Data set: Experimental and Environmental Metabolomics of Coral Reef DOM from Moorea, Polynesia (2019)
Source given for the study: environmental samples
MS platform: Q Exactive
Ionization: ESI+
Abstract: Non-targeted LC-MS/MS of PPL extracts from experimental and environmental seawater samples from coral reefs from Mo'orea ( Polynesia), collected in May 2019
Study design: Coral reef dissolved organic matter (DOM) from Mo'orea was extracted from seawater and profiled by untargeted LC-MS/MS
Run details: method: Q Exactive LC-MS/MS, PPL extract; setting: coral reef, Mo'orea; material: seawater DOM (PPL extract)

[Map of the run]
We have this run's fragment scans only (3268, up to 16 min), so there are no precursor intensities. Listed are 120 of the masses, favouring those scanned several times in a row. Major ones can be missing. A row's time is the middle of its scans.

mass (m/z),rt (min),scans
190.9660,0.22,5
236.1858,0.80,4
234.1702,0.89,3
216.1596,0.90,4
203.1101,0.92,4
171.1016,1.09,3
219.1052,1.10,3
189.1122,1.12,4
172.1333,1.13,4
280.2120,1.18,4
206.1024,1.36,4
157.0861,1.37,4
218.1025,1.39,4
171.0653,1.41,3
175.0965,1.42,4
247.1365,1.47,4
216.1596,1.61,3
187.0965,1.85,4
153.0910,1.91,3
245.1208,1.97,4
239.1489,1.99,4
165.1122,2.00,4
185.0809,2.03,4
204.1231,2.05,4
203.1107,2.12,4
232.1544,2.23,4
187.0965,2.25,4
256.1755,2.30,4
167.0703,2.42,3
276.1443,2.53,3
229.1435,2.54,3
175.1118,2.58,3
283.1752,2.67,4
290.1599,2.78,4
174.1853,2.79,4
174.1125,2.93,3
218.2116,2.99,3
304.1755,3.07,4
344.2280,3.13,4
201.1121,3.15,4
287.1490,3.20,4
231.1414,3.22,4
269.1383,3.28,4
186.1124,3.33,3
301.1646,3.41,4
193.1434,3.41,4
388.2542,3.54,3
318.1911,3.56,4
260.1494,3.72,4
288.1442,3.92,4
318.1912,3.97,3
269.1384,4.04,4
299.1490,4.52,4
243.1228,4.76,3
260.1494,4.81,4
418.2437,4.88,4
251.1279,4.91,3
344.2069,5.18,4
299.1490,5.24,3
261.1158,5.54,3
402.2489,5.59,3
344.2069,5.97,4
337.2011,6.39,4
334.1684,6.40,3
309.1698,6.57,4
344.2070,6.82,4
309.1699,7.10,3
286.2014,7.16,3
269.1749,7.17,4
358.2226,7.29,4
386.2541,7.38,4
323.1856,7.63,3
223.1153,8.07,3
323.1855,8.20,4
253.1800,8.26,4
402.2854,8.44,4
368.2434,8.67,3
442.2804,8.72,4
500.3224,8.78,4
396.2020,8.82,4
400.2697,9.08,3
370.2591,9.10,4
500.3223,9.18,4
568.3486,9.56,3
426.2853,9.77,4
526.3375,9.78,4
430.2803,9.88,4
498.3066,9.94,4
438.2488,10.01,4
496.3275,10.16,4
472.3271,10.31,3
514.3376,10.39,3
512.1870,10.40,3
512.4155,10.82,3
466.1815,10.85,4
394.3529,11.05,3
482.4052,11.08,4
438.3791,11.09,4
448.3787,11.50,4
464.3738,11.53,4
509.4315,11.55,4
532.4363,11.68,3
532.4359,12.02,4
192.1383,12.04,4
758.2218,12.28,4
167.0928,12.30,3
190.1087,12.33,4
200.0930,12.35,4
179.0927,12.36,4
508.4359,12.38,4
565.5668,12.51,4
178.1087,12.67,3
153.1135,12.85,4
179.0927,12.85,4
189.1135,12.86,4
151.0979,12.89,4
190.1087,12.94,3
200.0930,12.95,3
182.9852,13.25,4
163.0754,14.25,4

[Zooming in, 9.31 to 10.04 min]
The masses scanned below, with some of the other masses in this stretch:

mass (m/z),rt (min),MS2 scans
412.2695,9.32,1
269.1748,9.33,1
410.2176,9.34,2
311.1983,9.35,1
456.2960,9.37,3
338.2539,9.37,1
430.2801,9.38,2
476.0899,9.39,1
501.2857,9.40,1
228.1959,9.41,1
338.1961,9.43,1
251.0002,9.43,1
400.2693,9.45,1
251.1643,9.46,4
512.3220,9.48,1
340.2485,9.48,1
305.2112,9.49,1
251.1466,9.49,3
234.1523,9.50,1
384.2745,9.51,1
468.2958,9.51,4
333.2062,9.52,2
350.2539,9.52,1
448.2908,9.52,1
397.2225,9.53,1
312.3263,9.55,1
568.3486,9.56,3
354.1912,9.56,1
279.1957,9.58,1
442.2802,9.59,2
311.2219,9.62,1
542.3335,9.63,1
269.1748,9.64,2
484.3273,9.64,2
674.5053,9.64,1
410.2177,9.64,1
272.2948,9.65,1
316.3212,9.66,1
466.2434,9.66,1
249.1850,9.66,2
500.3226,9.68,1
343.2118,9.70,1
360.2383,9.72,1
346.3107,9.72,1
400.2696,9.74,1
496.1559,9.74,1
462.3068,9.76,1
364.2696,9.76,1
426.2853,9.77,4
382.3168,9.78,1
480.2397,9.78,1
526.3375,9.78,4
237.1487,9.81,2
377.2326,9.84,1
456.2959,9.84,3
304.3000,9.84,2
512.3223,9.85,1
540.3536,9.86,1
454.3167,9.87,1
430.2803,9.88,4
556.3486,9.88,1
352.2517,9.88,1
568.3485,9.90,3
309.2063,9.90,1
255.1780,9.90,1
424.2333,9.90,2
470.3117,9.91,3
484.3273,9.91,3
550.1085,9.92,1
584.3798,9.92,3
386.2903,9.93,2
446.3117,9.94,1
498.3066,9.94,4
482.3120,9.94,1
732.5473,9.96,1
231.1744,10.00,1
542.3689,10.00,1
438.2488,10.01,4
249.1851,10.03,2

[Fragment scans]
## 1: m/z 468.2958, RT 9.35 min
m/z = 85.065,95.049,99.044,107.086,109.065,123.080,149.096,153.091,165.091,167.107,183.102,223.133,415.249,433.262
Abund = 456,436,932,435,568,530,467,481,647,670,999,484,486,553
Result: Ion C25H42NO7+, likely [M+NH4]+ of C25H38O7; structure open. (p = 0.87)

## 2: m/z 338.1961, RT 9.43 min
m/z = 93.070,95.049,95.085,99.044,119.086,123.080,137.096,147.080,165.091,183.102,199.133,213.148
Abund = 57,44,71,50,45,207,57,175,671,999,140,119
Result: Ion C18H28NO5+, likely [M+NH4]+ of C18H24O5; structure open. (p = 0.74)

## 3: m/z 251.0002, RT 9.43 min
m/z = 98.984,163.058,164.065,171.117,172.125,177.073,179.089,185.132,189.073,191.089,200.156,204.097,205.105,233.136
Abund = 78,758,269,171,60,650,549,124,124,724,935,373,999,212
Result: Ion C6H14Cl2O4P+, likely [M+H]+ of C6H13Cl2O4P; structure open. Much of the strong signal is not assigned to this ion.

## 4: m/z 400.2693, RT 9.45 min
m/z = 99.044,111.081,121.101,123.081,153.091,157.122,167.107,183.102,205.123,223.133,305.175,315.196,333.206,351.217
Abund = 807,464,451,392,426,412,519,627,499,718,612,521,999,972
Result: Ion C21H38NO6+, likely [M+NH4]+ of C21H34O6; structure open. (p = 0.89)

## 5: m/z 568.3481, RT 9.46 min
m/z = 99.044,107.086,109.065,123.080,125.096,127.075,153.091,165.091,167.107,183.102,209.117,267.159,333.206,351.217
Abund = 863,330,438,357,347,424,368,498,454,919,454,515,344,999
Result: Ion C30H50NO9+, likely [M+NH4]+ of C30H46O9; structure open. (p = 0.80)

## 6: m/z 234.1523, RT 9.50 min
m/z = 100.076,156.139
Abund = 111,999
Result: Ion formula probably C11H24NO2S+. (p = 0.57)

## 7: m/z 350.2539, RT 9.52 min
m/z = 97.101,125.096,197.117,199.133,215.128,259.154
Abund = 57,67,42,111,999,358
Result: Ion formula C17H36NO6+; adduct and structure open. Much of the strong signal is not assigned to this ion.

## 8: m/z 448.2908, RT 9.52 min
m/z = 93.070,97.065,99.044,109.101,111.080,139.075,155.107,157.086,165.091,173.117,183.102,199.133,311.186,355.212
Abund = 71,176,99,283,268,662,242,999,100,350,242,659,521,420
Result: Ion C22H42NO8+, likely [M+NH4]+ of C22H38O8; structure open. (p = 0.88)

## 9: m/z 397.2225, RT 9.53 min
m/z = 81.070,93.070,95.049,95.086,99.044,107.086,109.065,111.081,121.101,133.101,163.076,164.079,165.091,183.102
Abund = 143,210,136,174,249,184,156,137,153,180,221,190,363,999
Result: Ion C21H33O7+, likely [M+H]+ of C21H32O7; structure open. (p = 0.71)

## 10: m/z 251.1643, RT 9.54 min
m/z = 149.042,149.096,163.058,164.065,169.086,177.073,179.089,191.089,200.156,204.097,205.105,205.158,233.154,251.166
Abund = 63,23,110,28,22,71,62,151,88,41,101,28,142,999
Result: Neutral losses: H2O to 233.154, CH2O2 to 205.158. Fragments with one fitting formula: 169.086 C9H13O3+.

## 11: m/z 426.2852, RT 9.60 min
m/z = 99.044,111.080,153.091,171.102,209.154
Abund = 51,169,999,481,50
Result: Ion formula C23H40NO6+; adduct and structure open. (p = 0.99)

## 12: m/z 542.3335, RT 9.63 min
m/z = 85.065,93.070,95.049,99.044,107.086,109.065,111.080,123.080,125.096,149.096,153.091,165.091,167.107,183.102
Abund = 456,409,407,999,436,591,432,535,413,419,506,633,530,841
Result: Ion formula probably C28H48NO9+. Another ion of the same compound would help confirm this. (p = 0.67)

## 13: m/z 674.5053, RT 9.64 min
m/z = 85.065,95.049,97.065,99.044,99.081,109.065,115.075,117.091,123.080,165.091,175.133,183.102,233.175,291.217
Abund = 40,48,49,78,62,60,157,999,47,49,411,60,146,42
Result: Tentatively PPG (11), CC(O)COC(C)COC(C)COC(C)COC(C)COC(C)COC(C)COC(C)COC(C)COC(C)COC(C)CO (C33H68O12, [M+NH4]+). (p = 0.68). Class: Organooxygen compounds.
Chance of each structure for C33H68O12 [M+NH4]+: 68% PPG (11), CC(O)COC(C)COC(C)COC(C)COC(C)COC(C)COC(C)COC(C)COC(C)COC(C)COC(C)CO; 32% other

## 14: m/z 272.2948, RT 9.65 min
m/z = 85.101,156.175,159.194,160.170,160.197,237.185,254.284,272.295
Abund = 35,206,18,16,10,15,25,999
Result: Ion formula C17H38NO+; adduct and structure open. (p = 0.99)

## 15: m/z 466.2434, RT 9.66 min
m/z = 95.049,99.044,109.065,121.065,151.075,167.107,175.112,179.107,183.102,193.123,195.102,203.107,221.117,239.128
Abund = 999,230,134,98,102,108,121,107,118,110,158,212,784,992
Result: Ion C24H36NO8+, likely [M+NH4]+ of C24H32O8; structure open. (p = 0.86)

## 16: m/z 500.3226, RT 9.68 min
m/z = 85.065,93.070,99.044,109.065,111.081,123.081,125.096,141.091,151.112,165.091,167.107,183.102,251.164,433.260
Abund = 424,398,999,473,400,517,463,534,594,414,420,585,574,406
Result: Ion C26H46NO8+, likely [M+NH4]+ of C26H42O8; structure open. (p = 0.89)

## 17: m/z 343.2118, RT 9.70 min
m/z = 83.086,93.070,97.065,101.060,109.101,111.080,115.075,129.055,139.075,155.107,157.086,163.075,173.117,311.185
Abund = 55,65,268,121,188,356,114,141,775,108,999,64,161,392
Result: Neutral losses: CH4O to 311.185. Ion C18H31O6+, likely [M+H]+ of C18H30O6; structure open. (p = 0.86)

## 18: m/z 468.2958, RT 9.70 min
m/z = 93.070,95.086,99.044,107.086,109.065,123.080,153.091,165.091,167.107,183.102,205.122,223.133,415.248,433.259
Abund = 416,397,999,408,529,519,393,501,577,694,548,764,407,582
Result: Ion C25H42NO7+, likely [M+NH4]+ of C25H38O7; structure open. (p = 0.87)

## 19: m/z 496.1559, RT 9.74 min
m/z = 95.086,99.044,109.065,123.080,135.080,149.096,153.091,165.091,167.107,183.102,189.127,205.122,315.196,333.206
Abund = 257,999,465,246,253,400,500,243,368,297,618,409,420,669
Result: Fragments with one fitting formula: 109.065 C7H9O+, 99.044 C5H7O2+, 95.086 C7H11+.

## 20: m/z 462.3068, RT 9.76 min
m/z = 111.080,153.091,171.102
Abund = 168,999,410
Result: Ion formula probably C23H44NO8+. (p = 0.53)

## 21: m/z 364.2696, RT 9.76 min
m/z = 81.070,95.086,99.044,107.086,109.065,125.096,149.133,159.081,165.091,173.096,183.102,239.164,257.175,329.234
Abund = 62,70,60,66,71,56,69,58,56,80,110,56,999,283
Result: Ion C18H38NO6+, likely [M+NH4]+ of C18H34O6; structure open. Much of the strong signal is not assigned to this ion.

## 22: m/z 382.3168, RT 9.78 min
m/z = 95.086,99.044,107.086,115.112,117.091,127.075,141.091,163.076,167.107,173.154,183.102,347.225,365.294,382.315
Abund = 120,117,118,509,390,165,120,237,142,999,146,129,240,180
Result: Ion C19H44NO6+, likely [M+NH4]+ of C19H40O6; structure open. (p = 0.88) Class: Organooxygen compounds. This scan alone may not settle the call.

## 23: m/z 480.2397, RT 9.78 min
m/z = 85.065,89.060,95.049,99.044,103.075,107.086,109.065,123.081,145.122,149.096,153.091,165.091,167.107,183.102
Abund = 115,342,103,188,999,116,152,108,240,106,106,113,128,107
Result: Fragments with one fitting formula: 145.122 C8H17O2+, 109.065 C7H9O+, 103.075 C5H11O2+, 99.044 C5H7O2+, 89.060 C4H9O2+. Often a marker: 89.060 (polyethylene glycol unit); isomers are possible.

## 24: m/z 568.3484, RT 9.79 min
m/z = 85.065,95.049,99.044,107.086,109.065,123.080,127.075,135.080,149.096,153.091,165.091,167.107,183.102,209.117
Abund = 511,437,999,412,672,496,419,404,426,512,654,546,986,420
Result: Ion C30H50NO9+, likely [M+NH4]+ of C30H46O9; structure open. (p = 0.80)

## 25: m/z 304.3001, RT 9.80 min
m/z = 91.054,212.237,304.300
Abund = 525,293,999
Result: [M]+ of C21H38N: Benzododecinium, CCCCCCCCCCCC[N+](C)(C)Cc1ccccc1, or an isomer much like it. (p = 0.97) Class: Benzene and substituted derivatives.

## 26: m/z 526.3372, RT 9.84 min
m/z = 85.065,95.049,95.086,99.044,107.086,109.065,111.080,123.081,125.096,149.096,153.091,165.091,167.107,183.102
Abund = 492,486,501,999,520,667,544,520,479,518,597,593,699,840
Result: Ion C28H48NO8+, likely [M+NH4]+ of C28H44O8; structure open. (p = 0.90)

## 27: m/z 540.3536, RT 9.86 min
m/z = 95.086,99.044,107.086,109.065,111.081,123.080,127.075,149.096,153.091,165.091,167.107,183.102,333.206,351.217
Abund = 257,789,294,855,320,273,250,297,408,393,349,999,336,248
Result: Ion C29H50NO8+, likely [M+NH4]+ of C29H46O8; structure open. (p = 0.89)

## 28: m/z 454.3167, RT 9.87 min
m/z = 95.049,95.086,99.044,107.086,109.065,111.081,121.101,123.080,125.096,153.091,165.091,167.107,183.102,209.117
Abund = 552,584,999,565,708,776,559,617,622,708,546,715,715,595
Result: Ion formula probably C25H44NO6+. (p = 0.88)

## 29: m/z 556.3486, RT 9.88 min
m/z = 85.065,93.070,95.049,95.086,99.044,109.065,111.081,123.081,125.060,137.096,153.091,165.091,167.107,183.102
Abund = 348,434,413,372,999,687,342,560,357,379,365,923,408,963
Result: Ion formula probably C29H50NO9+. Another ion of the same compound would help confirm this. (p = 0.87)

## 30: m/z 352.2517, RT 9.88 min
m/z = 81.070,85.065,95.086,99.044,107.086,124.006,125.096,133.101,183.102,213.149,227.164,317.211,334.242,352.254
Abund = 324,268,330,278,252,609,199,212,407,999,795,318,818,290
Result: Neutral losses: H2O to 334.242. Ion C17H38NO4S+, likely [M+H]+ of C17H37NO4S; structure open. (p = 0.85)

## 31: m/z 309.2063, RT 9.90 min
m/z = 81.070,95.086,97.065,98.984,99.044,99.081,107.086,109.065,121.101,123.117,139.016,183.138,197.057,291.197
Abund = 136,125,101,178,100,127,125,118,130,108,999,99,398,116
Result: Neutral losses: H2O to 291.197. Ion formula probably C18H29O4+. Much of the strong signal is not assigned to this ion.

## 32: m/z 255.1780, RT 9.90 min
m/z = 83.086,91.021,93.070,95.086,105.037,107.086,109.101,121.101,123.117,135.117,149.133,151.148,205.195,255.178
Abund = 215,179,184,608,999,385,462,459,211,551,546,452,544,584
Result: Ion formula probably C15H27OS+. (p = 0.76)

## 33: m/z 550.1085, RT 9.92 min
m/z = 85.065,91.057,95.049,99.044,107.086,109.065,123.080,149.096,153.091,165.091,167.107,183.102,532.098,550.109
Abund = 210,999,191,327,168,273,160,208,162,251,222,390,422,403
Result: Neutral losses: H2O to 532.098. Fragments with one fitting formula: 109.065 C7H9O+, 107.086 C8H11+, 99.044 C5H7O2+, 95.049 C6H7O+, 85.065 C5H9O+. Formula candidates: C17H28NO17S+, score 0.42.

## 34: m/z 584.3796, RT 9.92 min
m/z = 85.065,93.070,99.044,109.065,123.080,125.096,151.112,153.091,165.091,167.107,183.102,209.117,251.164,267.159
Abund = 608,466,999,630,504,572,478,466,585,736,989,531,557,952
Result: Ion formula probably C31H54NO9+. (p = 0.64)

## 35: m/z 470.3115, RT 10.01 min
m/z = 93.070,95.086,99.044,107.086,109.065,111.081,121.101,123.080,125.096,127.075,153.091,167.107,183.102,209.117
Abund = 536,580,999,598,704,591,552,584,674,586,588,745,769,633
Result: Ion C25H44NO7+, likely [M+NH4]+ of C25H40O7; structure open. (p = 0.87)

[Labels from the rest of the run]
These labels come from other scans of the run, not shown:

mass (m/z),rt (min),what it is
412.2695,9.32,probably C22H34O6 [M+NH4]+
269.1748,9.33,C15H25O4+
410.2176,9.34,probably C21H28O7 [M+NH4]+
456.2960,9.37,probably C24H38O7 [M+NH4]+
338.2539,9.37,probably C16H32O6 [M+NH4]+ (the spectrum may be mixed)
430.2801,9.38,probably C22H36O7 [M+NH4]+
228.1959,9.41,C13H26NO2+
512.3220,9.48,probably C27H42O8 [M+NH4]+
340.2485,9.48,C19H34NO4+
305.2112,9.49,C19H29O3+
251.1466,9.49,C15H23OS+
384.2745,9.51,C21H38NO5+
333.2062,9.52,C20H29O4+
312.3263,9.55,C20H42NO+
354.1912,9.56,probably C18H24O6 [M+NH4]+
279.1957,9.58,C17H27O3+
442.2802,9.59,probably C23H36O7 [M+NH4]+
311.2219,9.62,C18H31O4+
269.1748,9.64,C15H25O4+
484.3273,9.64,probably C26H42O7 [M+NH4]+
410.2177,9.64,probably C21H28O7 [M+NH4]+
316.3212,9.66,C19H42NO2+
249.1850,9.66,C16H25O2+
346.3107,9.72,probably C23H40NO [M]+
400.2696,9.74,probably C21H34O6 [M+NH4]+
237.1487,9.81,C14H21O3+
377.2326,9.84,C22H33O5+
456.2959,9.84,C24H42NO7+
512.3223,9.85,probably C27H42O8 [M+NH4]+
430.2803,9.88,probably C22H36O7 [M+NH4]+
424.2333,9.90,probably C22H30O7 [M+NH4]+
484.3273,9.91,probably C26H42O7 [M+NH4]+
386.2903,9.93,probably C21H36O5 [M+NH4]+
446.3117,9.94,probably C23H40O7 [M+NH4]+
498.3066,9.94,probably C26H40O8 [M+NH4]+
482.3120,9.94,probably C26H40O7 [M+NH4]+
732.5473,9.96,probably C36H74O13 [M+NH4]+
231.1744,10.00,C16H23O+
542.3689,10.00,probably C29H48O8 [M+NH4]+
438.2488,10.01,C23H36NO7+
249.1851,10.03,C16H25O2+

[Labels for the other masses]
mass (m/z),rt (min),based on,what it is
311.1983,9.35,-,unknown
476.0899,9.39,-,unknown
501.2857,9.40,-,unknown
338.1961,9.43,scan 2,probably C18H24O5 [M+NH4]+
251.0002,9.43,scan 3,probably C6H13Cl2O4P [M+H]+ (the spectrum may be mixed)
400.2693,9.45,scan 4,probably C21H34O6 [M+NH4]+
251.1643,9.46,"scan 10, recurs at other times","unknown (perhaps background, or a peak's tail)"
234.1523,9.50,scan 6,tentatively C11H24NO2S+
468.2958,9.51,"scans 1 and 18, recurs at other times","probably C25H38O7 [M+NH4]+ (perhaps background, or a peak's tail)"
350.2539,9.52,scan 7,probably C17H36NO6+ (the spectrum may be mixed)
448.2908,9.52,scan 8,probably C22H38O8 [M+NH4]+
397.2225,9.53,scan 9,probably C21H32O7 [M+H]+
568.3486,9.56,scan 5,probably C30H46O9 [M+NH4]+
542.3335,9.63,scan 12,tentatively C28H48NO9+
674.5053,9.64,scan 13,"tentatively PPG (11), C33H68O12 [M+NH4]+, usually a lab contaminant"
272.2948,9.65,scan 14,C17H38NO+
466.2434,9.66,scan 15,probably C24H32O8 [M+NH4]+
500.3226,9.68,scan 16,probably C26H42O8 [M+NH4]+
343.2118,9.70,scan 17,probably C18H30O6 [M+H]+
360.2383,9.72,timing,probably [M+NH4]+ of the molecule that gives 343.2118 (C18H30O6)
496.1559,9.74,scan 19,unknown
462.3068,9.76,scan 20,tentatively C23H44NO8+
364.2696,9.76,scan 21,probably C18H34O6 [M+NH4]+ (the spectrum may be mixed)
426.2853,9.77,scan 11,C23H40NO6+
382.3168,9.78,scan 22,probably C19H40O6 [M+NH4]+
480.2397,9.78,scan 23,unknown
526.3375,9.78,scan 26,probably C28H44O8 [M+NH4]+
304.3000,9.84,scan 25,"Benzododecinium or an isomer, C21H38N [M]+, usually a lab contaminant"
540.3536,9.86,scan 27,probably C29H46O8 [M+NH4]+
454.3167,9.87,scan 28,tentatively C25H44NO6+
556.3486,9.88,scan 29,tentatively C29H50NO9+
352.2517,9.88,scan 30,probably C17H37NO4S [M+H]+
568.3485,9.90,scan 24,probably C30H46O9 [M+NH4]+
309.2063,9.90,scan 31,tentatively C18H29O4+ (the spectrum may be mixed)
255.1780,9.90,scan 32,tentatively C15H27OS+
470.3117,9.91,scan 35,probably C25H40O7 [M+NH4]+
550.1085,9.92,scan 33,unknown
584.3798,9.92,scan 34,tentatively C31H54NO9+

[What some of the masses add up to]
- At 9.70 min, 2 masses probably come from one molecule, C18H30O6: 343.2118 [M+H]+ and 360.2383 [M+NH4]+.